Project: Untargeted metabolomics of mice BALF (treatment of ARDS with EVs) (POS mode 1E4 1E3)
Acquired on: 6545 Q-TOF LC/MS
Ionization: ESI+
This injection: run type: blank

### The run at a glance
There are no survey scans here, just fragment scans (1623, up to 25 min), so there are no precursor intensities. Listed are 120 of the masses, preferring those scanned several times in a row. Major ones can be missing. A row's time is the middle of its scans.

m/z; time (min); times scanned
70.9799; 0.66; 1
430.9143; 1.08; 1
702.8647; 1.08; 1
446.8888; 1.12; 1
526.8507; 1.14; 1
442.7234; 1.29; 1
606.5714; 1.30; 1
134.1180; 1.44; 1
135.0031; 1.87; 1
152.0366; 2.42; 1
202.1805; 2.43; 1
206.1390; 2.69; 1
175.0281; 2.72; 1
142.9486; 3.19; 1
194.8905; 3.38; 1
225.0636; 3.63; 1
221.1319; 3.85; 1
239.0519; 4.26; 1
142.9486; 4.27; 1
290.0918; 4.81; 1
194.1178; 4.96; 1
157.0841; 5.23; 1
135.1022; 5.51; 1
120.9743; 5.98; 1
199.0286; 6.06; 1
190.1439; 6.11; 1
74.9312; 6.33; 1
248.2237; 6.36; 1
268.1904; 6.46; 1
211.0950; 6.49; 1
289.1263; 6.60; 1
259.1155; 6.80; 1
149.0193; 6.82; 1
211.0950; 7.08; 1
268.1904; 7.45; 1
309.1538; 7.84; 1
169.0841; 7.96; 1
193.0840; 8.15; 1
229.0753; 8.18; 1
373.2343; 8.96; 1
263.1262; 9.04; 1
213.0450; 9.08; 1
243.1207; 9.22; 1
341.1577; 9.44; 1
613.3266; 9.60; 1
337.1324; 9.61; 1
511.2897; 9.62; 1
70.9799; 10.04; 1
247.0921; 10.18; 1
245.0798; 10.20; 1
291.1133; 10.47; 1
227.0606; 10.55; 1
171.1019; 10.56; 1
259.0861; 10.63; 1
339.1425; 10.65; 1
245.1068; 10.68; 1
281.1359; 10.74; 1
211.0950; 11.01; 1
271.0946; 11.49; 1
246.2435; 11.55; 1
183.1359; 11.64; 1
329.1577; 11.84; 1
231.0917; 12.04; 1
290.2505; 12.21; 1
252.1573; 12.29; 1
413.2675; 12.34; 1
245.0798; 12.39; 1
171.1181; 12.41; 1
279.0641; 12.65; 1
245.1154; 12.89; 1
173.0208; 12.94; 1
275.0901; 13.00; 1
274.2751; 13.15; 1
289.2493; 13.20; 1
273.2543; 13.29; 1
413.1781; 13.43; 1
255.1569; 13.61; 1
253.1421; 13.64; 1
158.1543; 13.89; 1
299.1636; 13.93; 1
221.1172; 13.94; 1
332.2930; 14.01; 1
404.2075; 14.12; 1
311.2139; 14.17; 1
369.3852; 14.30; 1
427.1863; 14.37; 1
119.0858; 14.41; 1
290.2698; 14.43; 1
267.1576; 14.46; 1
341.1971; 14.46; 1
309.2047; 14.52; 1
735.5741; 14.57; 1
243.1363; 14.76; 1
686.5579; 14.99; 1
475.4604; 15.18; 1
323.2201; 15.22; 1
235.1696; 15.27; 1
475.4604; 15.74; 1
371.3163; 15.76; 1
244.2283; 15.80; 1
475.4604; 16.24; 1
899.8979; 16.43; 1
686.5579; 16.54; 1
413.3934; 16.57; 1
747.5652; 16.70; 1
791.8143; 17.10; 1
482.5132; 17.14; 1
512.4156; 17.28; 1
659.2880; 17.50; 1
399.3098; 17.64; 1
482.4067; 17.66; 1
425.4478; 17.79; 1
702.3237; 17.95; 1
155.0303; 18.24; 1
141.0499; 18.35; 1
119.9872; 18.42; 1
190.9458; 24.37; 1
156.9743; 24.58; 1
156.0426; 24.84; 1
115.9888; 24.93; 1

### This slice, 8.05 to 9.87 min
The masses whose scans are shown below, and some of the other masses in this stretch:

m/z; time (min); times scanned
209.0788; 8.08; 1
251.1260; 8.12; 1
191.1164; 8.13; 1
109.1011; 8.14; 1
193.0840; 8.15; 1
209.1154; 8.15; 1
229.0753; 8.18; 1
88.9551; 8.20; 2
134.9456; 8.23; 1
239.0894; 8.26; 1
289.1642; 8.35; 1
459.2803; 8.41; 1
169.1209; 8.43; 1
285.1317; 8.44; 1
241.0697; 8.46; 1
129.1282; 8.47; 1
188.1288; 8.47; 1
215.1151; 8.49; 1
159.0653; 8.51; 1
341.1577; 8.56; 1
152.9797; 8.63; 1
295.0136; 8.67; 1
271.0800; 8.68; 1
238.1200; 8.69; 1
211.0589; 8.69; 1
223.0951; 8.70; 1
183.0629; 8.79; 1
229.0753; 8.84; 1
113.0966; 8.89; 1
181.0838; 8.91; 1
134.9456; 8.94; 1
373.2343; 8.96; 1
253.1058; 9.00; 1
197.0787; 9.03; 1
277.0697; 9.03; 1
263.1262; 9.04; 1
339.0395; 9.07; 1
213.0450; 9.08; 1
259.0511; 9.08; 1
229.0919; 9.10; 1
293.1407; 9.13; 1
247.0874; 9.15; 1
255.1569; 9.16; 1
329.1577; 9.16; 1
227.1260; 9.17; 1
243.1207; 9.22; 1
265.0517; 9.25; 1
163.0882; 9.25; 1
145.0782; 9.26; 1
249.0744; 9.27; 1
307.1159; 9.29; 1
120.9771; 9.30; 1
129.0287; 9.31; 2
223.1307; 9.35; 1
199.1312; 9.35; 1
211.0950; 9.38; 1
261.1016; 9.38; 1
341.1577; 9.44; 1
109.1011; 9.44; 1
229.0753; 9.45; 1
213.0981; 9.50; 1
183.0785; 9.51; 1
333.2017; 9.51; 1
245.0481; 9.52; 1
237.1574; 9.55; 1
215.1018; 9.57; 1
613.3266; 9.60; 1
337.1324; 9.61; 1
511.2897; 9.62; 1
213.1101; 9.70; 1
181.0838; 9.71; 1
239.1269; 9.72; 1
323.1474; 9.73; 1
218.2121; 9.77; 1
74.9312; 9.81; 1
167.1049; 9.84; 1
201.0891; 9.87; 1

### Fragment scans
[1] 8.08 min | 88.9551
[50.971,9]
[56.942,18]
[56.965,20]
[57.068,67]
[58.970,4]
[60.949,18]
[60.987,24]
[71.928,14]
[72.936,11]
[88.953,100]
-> Likely inorganic or metal-containing ion. (p = 0.80)

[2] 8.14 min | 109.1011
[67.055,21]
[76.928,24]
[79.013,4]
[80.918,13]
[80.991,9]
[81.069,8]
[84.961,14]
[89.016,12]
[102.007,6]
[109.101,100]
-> Ion formula C8H13+; adduct and structure open. A better scan would help confirm this.

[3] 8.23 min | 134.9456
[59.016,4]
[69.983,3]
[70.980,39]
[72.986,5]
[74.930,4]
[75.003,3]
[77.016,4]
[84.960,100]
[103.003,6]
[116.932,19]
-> Likely inorganic or metal-containing ion. (p = 0.80)

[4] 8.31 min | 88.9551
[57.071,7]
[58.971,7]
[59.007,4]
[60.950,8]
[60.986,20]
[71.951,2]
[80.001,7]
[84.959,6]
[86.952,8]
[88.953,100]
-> Likely inorganic or metal-containing ion. (p = 0.80)

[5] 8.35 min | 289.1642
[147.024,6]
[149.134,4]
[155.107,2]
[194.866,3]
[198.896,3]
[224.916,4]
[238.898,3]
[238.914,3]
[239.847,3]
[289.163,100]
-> Ion formula probably C12H26NaO6+. This ion alone may not settle the call.

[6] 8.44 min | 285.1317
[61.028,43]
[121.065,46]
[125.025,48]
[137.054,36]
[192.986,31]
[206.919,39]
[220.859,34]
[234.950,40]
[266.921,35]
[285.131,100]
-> Ion formula probably C14H21O6+. A better scan would help confirm this. Much of the strong signal is not assigned to this ion.

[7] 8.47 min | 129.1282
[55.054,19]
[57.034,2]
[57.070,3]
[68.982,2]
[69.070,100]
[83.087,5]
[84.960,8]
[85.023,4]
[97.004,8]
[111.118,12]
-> Ion formula C8H17O+; adduct and structure open. (p = 1.00).
Peak assignments:
111.118 = C8H15+
69.070 = C5H9+
55.054 = C4H7+

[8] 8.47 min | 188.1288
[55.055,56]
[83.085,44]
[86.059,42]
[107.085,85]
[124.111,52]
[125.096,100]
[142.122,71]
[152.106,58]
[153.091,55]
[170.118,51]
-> Ion C9H18NO3+, likely [M+H]+ of C9H17NO3; structure open. (p = 0.93). Class: Fatty Acyls.
Peak assignments:
170.118 = C9H16NO2+
153.091 = C9H13O2+
152.106 = C9H14NO+
142.122 = C8H16NO+
125.096 = C8H13O+
124.111 = C8H14N+
107.085 = C8H11+
86.059 = C4H8NO+
83.085 = C6H11+
55.055 = C4H7+
Candidates for C9H17NO3 [M+H]+, with the chance of each:
9-amino-9-oxononanoic acid, NC(=O)CCCCCCCC(=O)O: 0.52
8-amino-7-oxononanoic acid, CC(N)C(=O)CCCCCC(=O)O: 0.07
8-amino-2-methyl-8-oxooctanoic acid, CC(CCCCCC(N)=O)C(=O)O: 0.05
something else: 0.36

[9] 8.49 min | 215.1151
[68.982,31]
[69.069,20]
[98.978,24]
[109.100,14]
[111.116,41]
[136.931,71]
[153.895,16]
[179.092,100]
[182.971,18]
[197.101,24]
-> No confident match or formula.

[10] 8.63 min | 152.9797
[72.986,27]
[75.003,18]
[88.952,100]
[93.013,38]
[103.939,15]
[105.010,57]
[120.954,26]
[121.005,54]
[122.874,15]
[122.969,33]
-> Precursor loses CH2O to 122.969, CH4O to 120.954.

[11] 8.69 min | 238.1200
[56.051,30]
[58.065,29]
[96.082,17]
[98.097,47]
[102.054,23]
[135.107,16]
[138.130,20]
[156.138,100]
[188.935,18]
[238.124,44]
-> Candidate ion formulas, none certain: C9H21NO4P+ 0.19.

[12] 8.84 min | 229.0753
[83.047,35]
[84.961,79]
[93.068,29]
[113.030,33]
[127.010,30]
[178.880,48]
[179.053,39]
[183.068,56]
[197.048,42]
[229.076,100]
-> Precursor loses CH4O to 197.048, CH2O2 to 183.068.

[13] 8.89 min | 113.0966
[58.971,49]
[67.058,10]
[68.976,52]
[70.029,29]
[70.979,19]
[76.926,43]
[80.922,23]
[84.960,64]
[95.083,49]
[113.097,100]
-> Ion C7H13O+, likely [M+H]+ of C7H12O; structure open. Much of the strong signal is not assigned to this ion.

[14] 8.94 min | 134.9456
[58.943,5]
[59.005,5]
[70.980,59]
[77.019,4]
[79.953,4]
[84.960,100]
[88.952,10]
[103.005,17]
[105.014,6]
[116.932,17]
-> Likely inorganic or metal-containing ion. (p = 0.80)

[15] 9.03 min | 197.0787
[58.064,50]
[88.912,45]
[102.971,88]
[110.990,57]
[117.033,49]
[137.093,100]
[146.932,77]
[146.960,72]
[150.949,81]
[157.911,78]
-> Unassigned.

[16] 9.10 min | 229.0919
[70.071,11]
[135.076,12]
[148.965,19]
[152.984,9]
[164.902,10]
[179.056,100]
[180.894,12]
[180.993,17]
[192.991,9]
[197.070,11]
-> No annotation.

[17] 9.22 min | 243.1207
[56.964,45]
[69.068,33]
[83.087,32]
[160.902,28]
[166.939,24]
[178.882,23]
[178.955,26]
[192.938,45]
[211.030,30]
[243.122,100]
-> Unknown.

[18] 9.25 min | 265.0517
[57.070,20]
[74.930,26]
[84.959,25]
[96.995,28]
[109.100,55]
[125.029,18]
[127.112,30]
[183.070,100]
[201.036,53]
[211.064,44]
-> Precursor loses CH2O2 + H2O to 201.036. Candidate ion formulas, none certain: C8H18KO5S+ 0.17.

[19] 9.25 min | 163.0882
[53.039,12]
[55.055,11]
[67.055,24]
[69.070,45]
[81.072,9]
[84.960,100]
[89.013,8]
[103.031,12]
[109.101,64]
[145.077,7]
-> Not annotated.

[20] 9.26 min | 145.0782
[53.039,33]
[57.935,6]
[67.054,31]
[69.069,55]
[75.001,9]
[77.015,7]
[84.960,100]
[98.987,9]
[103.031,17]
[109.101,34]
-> Ion formula probably C8H14Cl+. (p = 0.51).
Peak assignments:
109.101 = C8H13+
103.031 = C5H8Cl+
77.015 = C3H6Cl+
75.001 = C3H4Cl+
69.069 = C5H9+
67.054 = C5H7+
53.039 = C4H5+

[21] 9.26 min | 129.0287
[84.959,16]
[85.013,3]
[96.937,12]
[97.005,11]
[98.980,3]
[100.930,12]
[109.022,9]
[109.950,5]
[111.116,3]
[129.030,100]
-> Likely inorganic or metal-containing ion. A better scan would help confirm this. (p = 0.78)

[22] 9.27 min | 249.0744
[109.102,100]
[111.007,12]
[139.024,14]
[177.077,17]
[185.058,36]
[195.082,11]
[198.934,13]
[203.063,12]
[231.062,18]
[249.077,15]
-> Precursor loses H2O to 231.062, CH2O2 + H2O to 185.058. Candidate ion formulas, none certain: C11H14NaO5+ 0.14.

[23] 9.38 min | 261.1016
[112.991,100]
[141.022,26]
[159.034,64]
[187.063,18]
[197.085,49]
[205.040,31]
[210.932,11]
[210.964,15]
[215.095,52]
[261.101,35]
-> Probably not a sample metabolite as such: calcium adduct ion, CaC10H21O5+. A better scan would help confirm this. (p = 0.73)

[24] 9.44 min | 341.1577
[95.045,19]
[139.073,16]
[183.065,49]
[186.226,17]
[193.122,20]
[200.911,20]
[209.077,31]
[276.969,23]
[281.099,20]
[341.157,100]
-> Ion formula probably C15H26NaO7+. This spectrum alone may not be enough to confirm it.

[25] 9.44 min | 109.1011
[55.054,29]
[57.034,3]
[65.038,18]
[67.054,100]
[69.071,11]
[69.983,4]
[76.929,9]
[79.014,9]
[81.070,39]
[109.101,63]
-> Ion formula C8H13+; adduct and structure open. (p = 1.00).
Peak assignments:
109.101 = C8H13+ (precursor)
81.070 = C6H9+
69.071 = C5H9+
67.054 = C5H7+
65.038 = C5H5+
55.054 = C4H7+

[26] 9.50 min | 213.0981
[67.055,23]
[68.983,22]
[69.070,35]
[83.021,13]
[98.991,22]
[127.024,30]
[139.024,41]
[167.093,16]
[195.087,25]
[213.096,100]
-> Precursor loses H2O to 195.087, CH2O2 to 167.093. Candidate ion formulas, none certain: C8H13N4O3+ 0.25.

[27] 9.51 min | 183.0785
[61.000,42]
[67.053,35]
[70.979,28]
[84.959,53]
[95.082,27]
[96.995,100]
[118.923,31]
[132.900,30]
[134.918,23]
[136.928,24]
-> Ion formula probably C8H16KO2+. This ion alone may not settle the call. Much of the strong signal is not assigned to this ion.

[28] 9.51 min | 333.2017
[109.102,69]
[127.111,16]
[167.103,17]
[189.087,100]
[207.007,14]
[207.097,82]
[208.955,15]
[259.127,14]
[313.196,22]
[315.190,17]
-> Ion formula probably C15H29N2O6+. (p = 0.59).
Peak assignments:
315.190 = C15H27N2O5+
259.127 = C11H19N2O5+
207.097 = C7H15N2O5+
189.087 = C7H13N2O4+
167.103 = C5H15N2O4+
127.111 = C8H15O+
109.102 = C8H13+

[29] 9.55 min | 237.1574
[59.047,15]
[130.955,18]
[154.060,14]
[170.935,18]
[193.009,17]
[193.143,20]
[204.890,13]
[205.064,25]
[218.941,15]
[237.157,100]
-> Ion formula C11H22N2NaO2+; adduct and structure open. This ion alone may not settle the call. Much of the strong signal is not assigned to this ion.

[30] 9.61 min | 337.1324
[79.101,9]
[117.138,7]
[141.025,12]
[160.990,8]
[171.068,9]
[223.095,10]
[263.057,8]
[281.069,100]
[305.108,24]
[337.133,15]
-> Precursor loses CH4O to 305.108, C4H8 to 281.069.

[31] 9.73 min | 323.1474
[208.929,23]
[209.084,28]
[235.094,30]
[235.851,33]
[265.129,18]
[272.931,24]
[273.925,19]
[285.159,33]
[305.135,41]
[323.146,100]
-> Ion formula probably C15H24NaO6+. A better scan would help confirm this.

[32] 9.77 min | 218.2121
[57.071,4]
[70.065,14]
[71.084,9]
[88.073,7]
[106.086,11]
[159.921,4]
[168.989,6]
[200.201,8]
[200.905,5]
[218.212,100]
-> Ion C12H28NO2+, likely [M+H]+ of C12H27NO2; structure open. (p = 0.90).
Peak assignments:
218.212 = C12H28NO2+ (precursor)
200.201 = C12H26NO+
106.086 = C4H12NO2+
71.084 = C5H11+
70.065 = C4H8N+
57.071 = C4H9+
Candidates, with the chance of each:
2-[2-hydroxyethyl(octyl)amino]ethanol, CCCCCCCCN(CCO)CCO as [M+H]+: 0.18
Dodecanoic acid, CCCCCCCCCCCC(=O)O as [M+NH4]+: 0.07
something else: 0.75

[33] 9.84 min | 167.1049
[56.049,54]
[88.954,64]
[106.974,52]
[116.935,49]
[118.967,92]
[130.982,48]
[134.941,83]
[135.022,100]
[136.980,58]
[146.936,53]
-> Not annotated.

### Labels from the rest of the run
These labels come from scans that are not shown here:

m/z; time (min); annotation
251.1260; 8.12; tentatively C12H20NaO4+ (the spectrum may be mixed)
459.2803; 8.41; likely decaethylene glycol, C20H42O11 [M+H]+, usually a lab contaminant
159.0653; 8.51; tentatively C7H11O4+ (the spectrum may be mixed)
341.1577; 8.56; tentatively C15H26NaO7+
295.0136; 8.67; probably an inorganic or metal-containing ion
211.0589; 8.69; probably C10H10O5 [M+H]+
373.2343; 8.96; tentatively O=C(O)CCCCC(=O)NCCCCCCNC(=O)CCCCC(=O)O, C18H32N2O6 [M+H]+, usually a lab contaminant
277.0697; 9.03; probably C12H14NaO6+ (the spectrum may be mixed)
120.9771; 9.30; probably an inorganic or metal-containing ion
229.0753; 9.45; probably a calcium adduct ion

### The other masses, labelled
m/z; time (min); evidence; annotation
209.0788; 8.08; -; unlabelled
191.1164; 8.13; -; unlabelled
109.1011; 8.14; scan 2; probably C8H13+
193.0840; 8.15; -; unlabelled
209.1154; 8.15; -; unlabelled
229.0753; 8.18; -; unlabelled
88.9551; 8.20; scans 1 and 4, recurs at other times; probably an inorganic or metal-containing ion (perhaps background, or a peak's tail)
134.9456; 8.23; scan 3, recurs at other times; probably an inorganic or metal-containing ion (perhaps background, or a peak's tail)
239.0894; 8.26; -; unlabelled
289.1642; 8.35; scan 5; tentatively C12H26NaO6+
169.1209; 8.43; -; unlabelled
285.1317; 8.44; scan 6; tentatively C14H21O6+ (the spectrum may be mixed)
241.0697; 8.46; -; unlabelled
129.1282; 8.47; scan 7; C8H17O+
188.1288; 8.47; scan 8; probably C9H17NO3 [M+H]+
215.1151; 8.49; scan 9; unlabelled
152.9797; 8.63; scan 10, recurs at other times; unlabelled (perhaps background, or a peak's tail)
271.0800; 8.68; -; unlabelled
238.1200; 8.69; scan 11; unlabelled
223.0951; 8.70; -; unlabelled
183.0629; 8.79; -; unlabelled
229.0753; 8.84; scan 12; unlabelled
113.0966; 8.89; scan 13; probably C7H12O [M+H]+ (the spectrum may be mixed)
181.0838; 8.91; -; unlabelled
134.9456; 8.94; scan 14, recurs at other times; probably an inorganic or metal-containing ion (perhaps background, or a peak's tail)
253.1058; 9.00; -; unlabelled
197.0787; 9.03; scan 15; unlabelled
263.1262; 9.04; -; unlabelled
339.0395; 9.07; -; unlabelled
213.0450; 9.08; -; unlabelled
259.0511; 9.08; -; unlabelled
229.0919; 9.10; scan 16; unlabelled
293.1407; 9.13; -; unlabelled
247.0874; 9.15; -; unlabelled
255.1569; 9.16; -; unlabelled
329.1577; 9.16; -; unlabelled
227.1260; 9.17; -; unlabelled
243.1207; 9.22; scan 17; unlabelled
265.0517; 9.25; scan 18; unlabelled
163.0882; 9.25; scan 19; unlabelled
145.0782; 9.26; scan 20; tentatively C8H14Cl+
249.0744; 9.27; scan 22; unlabelled
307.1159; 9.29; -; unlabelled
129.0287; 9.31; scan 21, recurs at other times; probably an inorganic or metal-containing ion (perhaps background, or a peak's tail)
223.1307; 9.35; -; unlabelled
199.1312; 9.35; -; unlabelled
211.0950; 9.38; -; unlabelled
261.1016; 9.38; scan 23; probably a calcium adduct ion
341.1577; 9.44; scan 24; tentatively C15H26NaO7+
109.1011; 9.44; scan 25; C8H13+
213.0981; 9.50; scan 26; unlabelled
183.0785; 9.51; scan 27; tentatively C8H16KO2+ (the spectrum may be mixed)
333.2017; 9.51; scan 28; tentatively C15H29N2O6+
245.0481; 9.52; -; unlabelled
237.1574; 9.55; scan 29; probably C11H22N2NaO2+ (the spectrum may be mixed)
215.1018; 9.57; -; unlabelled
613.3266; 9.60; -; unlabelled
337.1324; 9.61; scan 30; unlabelled
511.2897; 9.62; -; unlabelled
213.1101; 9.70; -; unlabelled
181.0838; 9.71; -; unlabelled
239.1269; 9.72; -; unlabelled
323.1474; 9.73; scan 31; tentatively C15H24NaO6+
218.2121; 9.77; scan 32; probably C12H27NO2 [M+H]+
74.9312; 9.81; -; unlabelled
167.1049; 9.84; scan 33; unlabelled
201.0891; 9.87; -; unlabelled